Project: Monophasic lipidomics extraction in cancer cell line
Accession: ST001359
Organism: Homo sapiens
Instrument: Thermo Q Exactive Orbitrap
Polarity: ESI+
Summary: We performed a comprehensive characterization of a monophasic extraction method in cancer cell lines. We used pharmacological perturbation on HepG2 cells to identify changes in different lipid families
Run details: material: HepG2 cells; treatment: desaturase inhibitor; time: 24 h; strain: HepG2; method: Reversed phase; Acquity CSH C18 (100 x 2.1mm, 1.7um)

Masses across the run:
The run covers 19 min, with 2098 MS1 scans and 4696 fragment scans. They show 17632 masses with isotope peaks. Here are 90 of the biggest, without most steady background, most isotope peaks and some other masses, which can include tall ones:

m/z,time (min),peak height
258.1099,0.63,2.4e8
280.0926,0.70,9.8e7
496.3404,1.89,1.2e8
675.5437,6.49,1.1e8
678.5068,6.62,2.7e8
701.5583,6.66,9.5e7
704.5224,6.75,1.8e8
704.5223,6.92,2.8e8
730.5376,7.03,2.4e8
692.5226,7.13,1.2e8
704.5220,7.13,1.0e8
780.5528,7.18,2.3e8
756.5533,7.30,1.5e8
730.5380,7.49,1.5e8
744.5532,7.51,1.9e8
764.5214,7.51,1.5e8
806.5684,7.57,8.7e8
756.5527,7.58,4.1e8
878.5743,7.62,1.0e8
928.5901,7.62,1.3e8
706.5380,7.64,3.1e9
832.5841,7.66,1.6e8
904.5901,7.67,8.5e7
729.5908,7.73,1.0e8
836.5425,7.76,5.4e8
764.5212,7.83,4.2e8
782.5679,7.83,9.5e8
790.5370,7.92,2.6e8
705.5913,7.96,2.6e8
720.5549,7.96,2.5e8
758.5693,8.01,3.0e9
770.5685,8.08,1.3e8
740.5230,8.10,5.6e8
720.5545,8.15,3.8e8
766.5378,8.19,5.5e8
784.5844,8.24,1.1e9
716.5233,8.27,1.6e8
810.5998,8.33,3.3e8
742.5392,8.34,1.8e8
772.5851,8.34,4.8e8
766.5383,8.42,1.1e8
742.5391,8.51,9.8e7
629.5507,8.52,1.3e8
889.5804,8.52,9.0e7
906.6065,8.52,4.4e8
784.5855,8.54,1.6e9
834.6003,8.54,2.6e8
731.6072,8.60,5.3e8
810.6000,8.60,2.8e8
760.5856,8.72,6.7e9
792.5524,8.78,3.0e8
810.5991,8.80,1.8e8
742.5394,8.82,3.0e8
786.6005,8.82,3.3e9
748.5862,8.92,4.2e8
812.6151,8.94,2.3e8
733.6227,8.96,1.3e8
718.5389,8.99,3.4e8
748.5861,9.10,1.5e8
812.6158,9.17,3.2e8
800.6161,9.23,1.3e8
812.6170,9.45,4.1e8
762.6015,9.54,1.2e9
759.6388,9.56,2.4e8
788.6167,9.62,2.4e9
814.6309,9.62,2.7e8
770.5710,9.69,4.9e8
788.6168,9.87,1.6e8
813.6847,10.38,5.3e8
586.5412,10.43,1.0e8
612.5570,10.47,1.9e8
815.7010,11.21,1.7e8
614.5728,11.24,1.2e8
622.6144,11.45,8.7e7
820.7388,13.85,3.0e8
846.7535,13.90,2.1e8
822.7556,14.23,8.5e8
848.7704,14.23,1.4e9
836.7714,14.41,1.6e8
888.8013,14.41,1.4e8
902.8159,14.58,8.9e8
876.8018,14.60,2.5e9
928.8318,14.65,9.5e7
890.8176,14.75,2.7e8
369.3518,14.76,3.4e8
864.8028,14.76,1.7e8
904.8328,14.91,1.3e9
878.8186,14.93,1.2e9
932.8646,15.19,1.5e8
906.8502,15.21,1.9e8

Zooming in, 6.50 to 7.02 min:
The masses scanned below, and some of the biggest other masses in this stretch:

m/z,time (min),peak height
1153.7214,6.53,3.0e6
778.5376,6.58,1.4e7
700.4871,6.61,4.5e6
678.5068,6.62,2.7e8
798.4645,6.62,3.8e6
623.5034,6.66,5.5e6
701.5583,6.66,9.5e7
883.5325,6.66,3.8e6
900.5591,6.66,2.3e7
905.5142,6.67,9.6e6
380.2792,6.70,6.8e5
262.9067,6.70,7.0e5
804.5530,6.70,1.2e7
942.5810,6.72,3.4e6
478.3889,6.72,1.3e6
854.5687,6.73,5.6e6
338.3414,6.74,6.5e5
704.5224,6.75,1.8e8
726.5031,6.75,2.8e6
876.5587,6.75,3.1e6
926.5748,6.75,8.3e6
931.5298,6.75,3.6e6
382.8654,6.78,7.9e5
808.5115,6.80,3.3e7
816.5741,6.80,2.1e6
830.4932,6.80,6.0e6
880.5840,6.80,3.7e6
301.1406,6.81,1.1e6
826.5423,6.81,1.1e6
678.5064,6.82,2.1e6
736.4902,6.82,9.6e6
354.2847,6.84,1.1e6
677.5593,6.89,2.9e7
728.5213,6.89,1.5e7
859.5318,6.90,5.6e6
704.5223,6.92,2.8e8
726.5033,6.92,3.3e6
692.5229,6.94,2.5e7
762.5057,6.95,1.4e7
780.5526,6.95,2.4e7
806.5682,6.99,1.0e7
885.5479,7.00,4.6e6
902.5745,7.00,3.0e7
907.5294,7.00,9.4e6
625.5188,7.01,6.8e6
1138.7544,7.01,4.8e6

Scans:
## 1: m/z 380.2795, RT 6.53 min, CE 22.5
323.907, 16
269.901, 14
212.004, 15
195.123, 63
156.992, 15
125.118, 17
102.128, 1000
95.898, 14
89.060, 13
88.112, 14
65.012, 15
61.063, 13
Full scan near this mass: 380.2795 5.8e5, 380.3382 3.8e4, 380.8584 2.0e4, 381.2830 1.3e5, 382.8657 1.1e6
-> Tentative composition C22H38NO4+. This scan alone may not settle the call.
Fragment ions:
- m/z 102.128 C6H16N+

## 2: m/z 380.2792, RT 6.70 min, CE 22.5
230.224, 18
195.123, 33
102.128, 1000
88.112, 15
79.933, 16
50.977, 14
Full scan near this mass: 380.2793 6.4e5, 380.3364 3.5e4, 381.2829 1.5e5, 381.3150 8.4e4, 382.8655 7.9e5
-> Tentative composition C22H38NO4+. This scan alone may not settle the call.
Fragment ions:
- m/z 102.128 C6H16N+

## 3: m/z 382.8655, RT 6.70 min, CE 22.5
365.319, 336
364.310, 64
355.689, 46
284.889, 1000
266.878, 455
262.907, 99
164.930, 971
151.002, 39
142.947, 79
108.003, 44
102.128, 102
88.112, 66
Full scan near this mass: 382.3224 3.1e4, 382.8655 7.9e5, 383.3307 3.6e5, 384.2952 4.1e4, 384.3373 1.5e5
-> Reads as inorganic or metal-containing ion.

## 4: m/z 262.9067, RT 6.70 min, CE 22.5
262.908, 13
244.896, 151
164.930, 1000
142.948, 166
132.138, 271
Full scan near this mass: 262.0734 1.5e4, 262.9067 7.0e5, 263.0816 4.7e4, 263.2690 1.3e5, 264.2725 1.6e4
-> Reads as inorganic or metal-containing ion.

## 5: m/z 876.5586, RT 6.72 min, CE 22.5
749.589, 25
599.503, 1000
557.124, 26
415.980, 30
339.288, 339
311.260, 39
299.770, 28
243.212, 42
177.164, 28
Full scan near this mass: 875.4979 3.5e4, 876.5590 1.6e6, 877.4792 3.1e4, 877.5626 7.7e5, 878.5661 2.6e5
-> Tentative composition C45H83NO13P+. This scan alone may not settle the call.
Fragment ions:
- m/z 243.212 C18H27+
- m/z 339.288 C21H39O3+
- m/z 599.503 C39H67O4+

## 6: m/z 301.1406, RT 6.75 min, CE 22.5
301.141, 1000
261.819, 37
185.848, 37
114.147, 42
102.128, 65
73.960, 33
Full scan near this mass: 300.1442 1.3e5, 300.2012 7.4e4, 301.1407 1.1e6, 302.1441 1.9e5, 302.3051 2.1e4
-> The ion is C16H22NaO4+. Another ion of the same compound would help confirm this.

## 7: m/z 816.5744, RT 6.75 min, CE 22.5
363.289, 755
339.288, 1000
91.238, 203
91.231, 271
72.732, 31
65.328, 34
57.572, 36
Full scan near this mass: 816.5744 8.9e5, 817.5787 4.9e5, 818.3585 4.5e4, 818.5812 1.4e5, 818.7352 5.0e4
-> The ion is C44H83NO10P+.
Fragment ions:
- m/z 339.288 C21H39O3+
- m/z 363.289 C23H39O3+

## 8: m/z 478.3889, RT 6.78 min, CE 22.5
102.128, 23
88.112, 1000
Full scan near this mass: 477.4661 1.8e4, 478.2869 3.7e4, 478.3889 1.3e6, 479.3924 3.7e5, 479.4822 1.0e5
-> The ion is C29H52NO4+.
Fragment ions:
- m/z 88.112 C5H14N+

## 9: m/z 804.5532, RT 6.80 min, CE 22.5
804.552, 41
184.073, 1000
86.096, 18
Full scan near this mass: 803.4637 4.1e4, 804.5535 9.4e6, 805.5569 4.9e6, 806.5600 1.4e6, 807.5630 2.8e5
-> Tentative composition C46H79NO8P+. Class: Glycerophospholipids.
Fragment ions:
- m/z 184.073 C5H15NO4P+
- m/z 804.552 precursor

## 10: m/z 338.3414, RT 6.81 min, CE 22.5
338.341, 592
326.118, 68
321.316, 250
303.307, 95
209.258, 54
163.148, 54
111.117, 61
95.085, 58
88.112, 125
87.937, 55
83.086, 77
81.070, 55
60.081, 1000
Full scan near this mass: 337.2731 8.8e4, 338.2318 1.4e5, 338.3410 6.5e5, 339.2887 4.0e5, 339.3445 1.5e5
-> The ion is C22H44NO+.
Fragment ions:
- m/z 60.081 C3H10N+
- m/z 81.070 C6H9+
- m/z 83.086 C6H11+
- m/z 88.112 C5H14N+
- m/z 95.085 C7H11+
- m/z 111.117 C8H15+
- m/z 163.148 C12H19+
- m/z 321.316 C22H41O+ loss of NH3
- m/z 338.341 precursor

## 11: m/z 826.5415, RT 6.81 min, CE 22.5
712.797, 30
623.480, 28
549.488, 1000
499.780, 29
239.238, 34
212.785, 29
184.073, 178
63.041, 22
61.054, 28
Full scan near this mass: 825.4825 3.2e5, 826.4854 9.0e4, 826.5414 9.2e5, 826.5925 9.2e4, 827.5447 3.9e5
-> Likely the lipid PI 32:1 (C41H77O13P, [M+NH4]+).
Fragment ions:
- m/z 184.073 C5H15NO4P+
- m/z 549.488 C35H65O4+

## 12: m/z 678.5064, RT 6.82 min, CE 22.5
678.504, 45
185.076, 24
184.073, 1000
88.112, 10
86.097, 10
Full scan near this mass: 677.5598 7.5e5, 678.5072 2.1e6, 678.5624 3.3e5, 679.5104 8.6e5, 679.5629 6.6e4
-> Ion C36H73NO8P+, likely [M+H]+ of C36H72NO8P; structure open. Class: Glycerophospholipids.
Fragment ions:
- m/z 184.073 C5H15NO4P+
- m/z 678.504 precursor

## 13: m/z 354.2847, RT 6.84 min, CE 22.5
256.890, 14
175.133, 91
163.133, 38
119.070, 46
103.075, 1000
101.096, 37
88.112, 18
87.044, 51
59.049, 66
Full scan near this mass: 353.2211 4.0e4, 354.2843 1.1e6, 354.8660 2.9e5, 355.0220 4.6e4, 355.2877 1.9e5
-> Ion C17H40NO6+, likely [M+NH4]+ of C17H36O6; structure open. Class: Organooxygen compounds.
Fragment ions:
- m/z 59.049 C3H7O+
- m/z 87.044 C4H7O2+
- m/z 103.075 C5H11O2+
- m/z 119.070 C5H11O3+
- m/z 175.133 C9H19O3+
Structure candidates for C17H36O6 [M+NH4]+, most likely first:
- CCCCOCCOCCOCOCCOCCOCCCC 0.28
- none of these 0.72

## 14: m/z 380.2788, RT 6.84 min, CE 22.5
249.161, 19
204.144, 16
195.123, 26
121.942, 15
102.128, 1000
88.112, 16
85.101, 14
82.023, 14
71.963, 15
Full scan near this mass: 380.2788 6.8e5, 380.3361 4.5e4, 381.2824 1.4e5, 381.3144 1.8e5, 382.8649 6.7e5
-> Tentative composition C22H38NO4+. This scan alone may not settle the call.
Fragment ions:
- m/z 102.128 C6H16N+

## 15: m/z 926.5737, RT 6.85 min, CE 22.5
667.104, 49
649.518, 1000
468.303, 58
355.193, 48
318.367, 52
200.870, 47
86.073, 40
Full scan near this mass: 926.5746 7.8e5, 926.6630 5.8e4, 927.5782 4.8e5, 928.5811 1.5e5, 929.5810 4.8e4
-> Fragments are those of a phosphatidylinositol. Mass fits PI 40:7, C49H81O13P, as [M+NH4]+. Only the total of carbons and double bonds is known.

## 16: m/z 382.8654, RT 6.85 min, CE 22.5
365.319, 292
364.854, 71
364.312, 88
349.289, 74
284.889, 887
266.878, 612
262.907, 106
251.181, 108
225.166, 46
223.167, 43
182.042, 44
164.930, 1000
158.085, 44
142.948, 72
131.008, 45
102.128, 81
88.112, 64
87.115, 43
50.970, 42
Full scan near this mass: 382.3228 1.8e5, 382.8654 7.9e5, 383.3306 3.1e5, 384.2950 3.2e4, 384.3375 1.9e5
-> Reads as inorganic or metal-containing ion.

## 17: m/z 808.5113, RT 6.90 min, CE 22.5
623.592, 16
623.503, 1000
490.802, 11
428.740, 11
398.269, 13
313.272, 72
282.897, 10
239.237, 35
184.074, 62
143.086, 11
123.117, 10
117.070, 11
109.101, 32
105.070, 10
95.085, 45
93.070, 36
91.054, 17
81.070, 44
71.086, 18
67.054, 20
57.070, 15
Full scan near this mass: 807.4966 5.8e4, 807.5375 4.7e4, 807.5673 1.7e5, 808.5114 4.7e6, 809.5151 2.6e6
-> phosphatidylserine; PS 38:6; C44H74NO10P; [M+H]+. Sum composition; the individual chains are not resolved.
Fragment ions:
- m/z 81.070 C6H9+
- m/z 95.085 C7H11+
- m/z 313.272 C19H37O3+

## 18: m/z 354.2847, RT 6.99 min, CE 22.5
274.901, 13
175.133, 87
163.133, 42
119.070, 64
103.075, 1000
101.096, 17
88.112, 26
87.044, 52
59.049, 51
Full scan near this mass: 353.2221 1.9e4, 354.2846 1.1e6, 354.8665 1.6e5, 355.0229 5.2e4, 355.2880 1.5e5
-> Ion C17H40NO6+, likely [M+NH4]+ of C17H36O6; structure open.
Fragment ions:
- m/z 59.049 C3H7O+
- m/z 87.044 C4H7O2+
- m/z 103.075 C5H11O2+
- m/z 119.070 C5H11O3+
- m/z 163.133 C8H19O3+ loss of C9H21NO3
- m/z 175.133 C9H19O3+
Structure candidates for C17H36O6 [M+NH4]+, most likely first:
- CCCCOCCOCCOCOCCOCCOCCCC 0.28
- none of these 0.72

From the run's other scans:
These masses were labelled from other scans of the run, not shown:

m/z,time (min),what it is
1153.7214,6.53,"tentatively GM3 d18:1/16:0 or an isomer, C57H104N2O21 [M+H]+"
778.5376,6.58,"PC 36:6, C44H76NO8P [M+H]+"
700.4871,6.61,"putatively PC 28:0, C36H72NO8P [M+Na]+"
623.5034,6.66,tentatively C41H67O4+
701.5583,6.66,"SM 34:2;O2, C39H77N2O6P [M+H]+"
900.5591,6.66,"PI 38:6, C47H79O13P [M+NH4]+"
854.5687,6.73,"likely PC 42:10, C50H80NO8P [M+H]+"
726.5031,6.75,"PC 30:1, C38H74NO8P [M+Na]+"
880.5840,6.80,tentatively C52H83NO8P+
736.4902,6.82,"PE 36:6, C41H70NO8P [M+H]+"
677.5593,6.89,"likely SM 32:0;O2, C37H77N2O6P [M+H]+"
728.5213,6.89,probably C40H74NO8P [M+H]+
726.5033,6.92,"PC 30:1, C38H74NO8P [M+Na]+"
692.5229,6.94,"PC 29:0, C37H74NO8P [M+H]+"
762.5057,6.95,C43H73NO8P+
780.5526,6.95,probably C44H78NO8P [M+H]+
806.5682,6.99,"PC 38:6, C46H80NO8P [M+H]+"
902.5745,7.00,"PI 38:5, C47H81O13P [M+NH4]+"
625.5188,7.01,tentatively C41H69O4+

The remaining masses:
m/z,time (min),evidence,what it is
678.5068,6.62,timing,probably [M+H]+ of the molecule that gives 700.4871 (putatively PC 28:0)
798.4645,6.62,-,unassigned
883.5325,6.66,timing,probably [M+H]+ of the molecule that gives 900.5591 (PI 38:6)
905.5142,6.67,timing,probably [M+Na]+ of the molecule that gives 900.5591 (PI 38:6)
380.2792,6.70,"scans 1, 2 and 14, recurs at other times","tentatively C22H38NO4+ (perhaps background, or a peak's tail)"
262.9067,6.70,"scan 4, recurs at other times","probably an inorganic or metal-containing ion (perhaps background, or a peak's tail)"
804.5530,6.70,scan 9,tentatively C46H79NO8P+
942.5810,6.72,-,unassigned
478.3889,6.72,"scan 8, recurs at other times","C29H52NO4+ (perhaps background, or a peak's tail)"
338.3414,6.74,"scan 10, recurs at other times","C22H44NO+ (perhaps background, or a peak's tail)"
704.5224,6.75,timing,probably [M+H]+ of the molecule that gives 726.5031 (PC 30:1)
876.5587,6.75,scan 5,tentatively C45H83NO13P+
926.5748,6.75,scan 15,"PI 40:7, C49H81O13P [M+NH4]+"
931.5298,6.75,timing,probably [M+Na]+ of the molecule that gives 926.5748 (PI 40:7)
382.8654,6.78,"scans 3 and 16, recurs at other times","probably an inorganic or metal-containing ion (perhaps background, or a peak's tail)"
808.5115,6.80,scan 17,"PS 38:6, C44H74NO10P [M+H]+"
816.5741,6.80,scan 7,C44H83NO10P+
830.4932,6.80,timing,probably [M+Na]+ of the molecule that gives 808.5115 (PS 38:6)
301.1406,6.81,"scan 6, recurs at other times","probably C16H22NaO4+ (perhaps background, or a peak's tail)"
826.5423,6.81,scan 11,"likely PI 32:1, C41H77O13P [M+NH4]+"
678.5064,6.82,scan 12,probably C36H72NO8P [M+H]+
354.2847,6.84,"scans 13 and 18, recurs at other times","probably C17H36O6 [M+NH4]+ (perhaps background, or a peak's tail)"
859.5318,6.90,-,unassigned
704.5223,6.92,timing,probably [M+H]+ of the molecule that gives 726.5033 (PC 30:1)
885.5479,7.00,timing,probably [M+H]+ of the molecule that gives 902.5745 (PI 38:5)
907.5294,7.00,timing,probably [M+Na]+ of the molecule that gives 902.5745 (PI 38:5)
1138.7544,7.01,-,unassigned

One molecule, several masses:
- At 6.61 min, 2 masses probably come from one molecule, putatively PC 28:0 (C36H72NO8P): 700.4871 [M+Na]+ and 678.5068 [M+H]+.
- At 6.66 min, 3 masses probably come from one molecule, PI 38:6 (C47H79O13P): 900.5591 [M+NH4]+, 883.5325 [M+H]+ and 905.5142 [M+Na]+.
- At 6.75 min, 2 masses probably come from one molecule, PI 40:7 (C49H81O13P): 926.5748 [M+NH4]+ and 931.5298 [M+Na]+.
- At 6.75 min, 2 masses probably come from one molecule, PC 30:1 (C38H74NO8P): 726.5031 [M+Na]+ and 704.5224 [M+H]+.
- At 6.80 min, 2 masses probably come from one molecule, PS 38:6 (C44H74NO10P): 808.5115 [M+H]+ and 830.4932 [M+Na]+.
- At 6.92 min, 2 masses probably come from one molecule, PC 30:1 (C38H74NO8P): 726.5033 [M+Na]+ and 704.5223 [M+H]+.
- At 7.00 min, 3 masses probably come from one molecule, PI 38:5 (C47H81O13P): 902.5745 [M+NH4]+, 885.5479 [M+H]+ and 907.5294 [M+Na]+.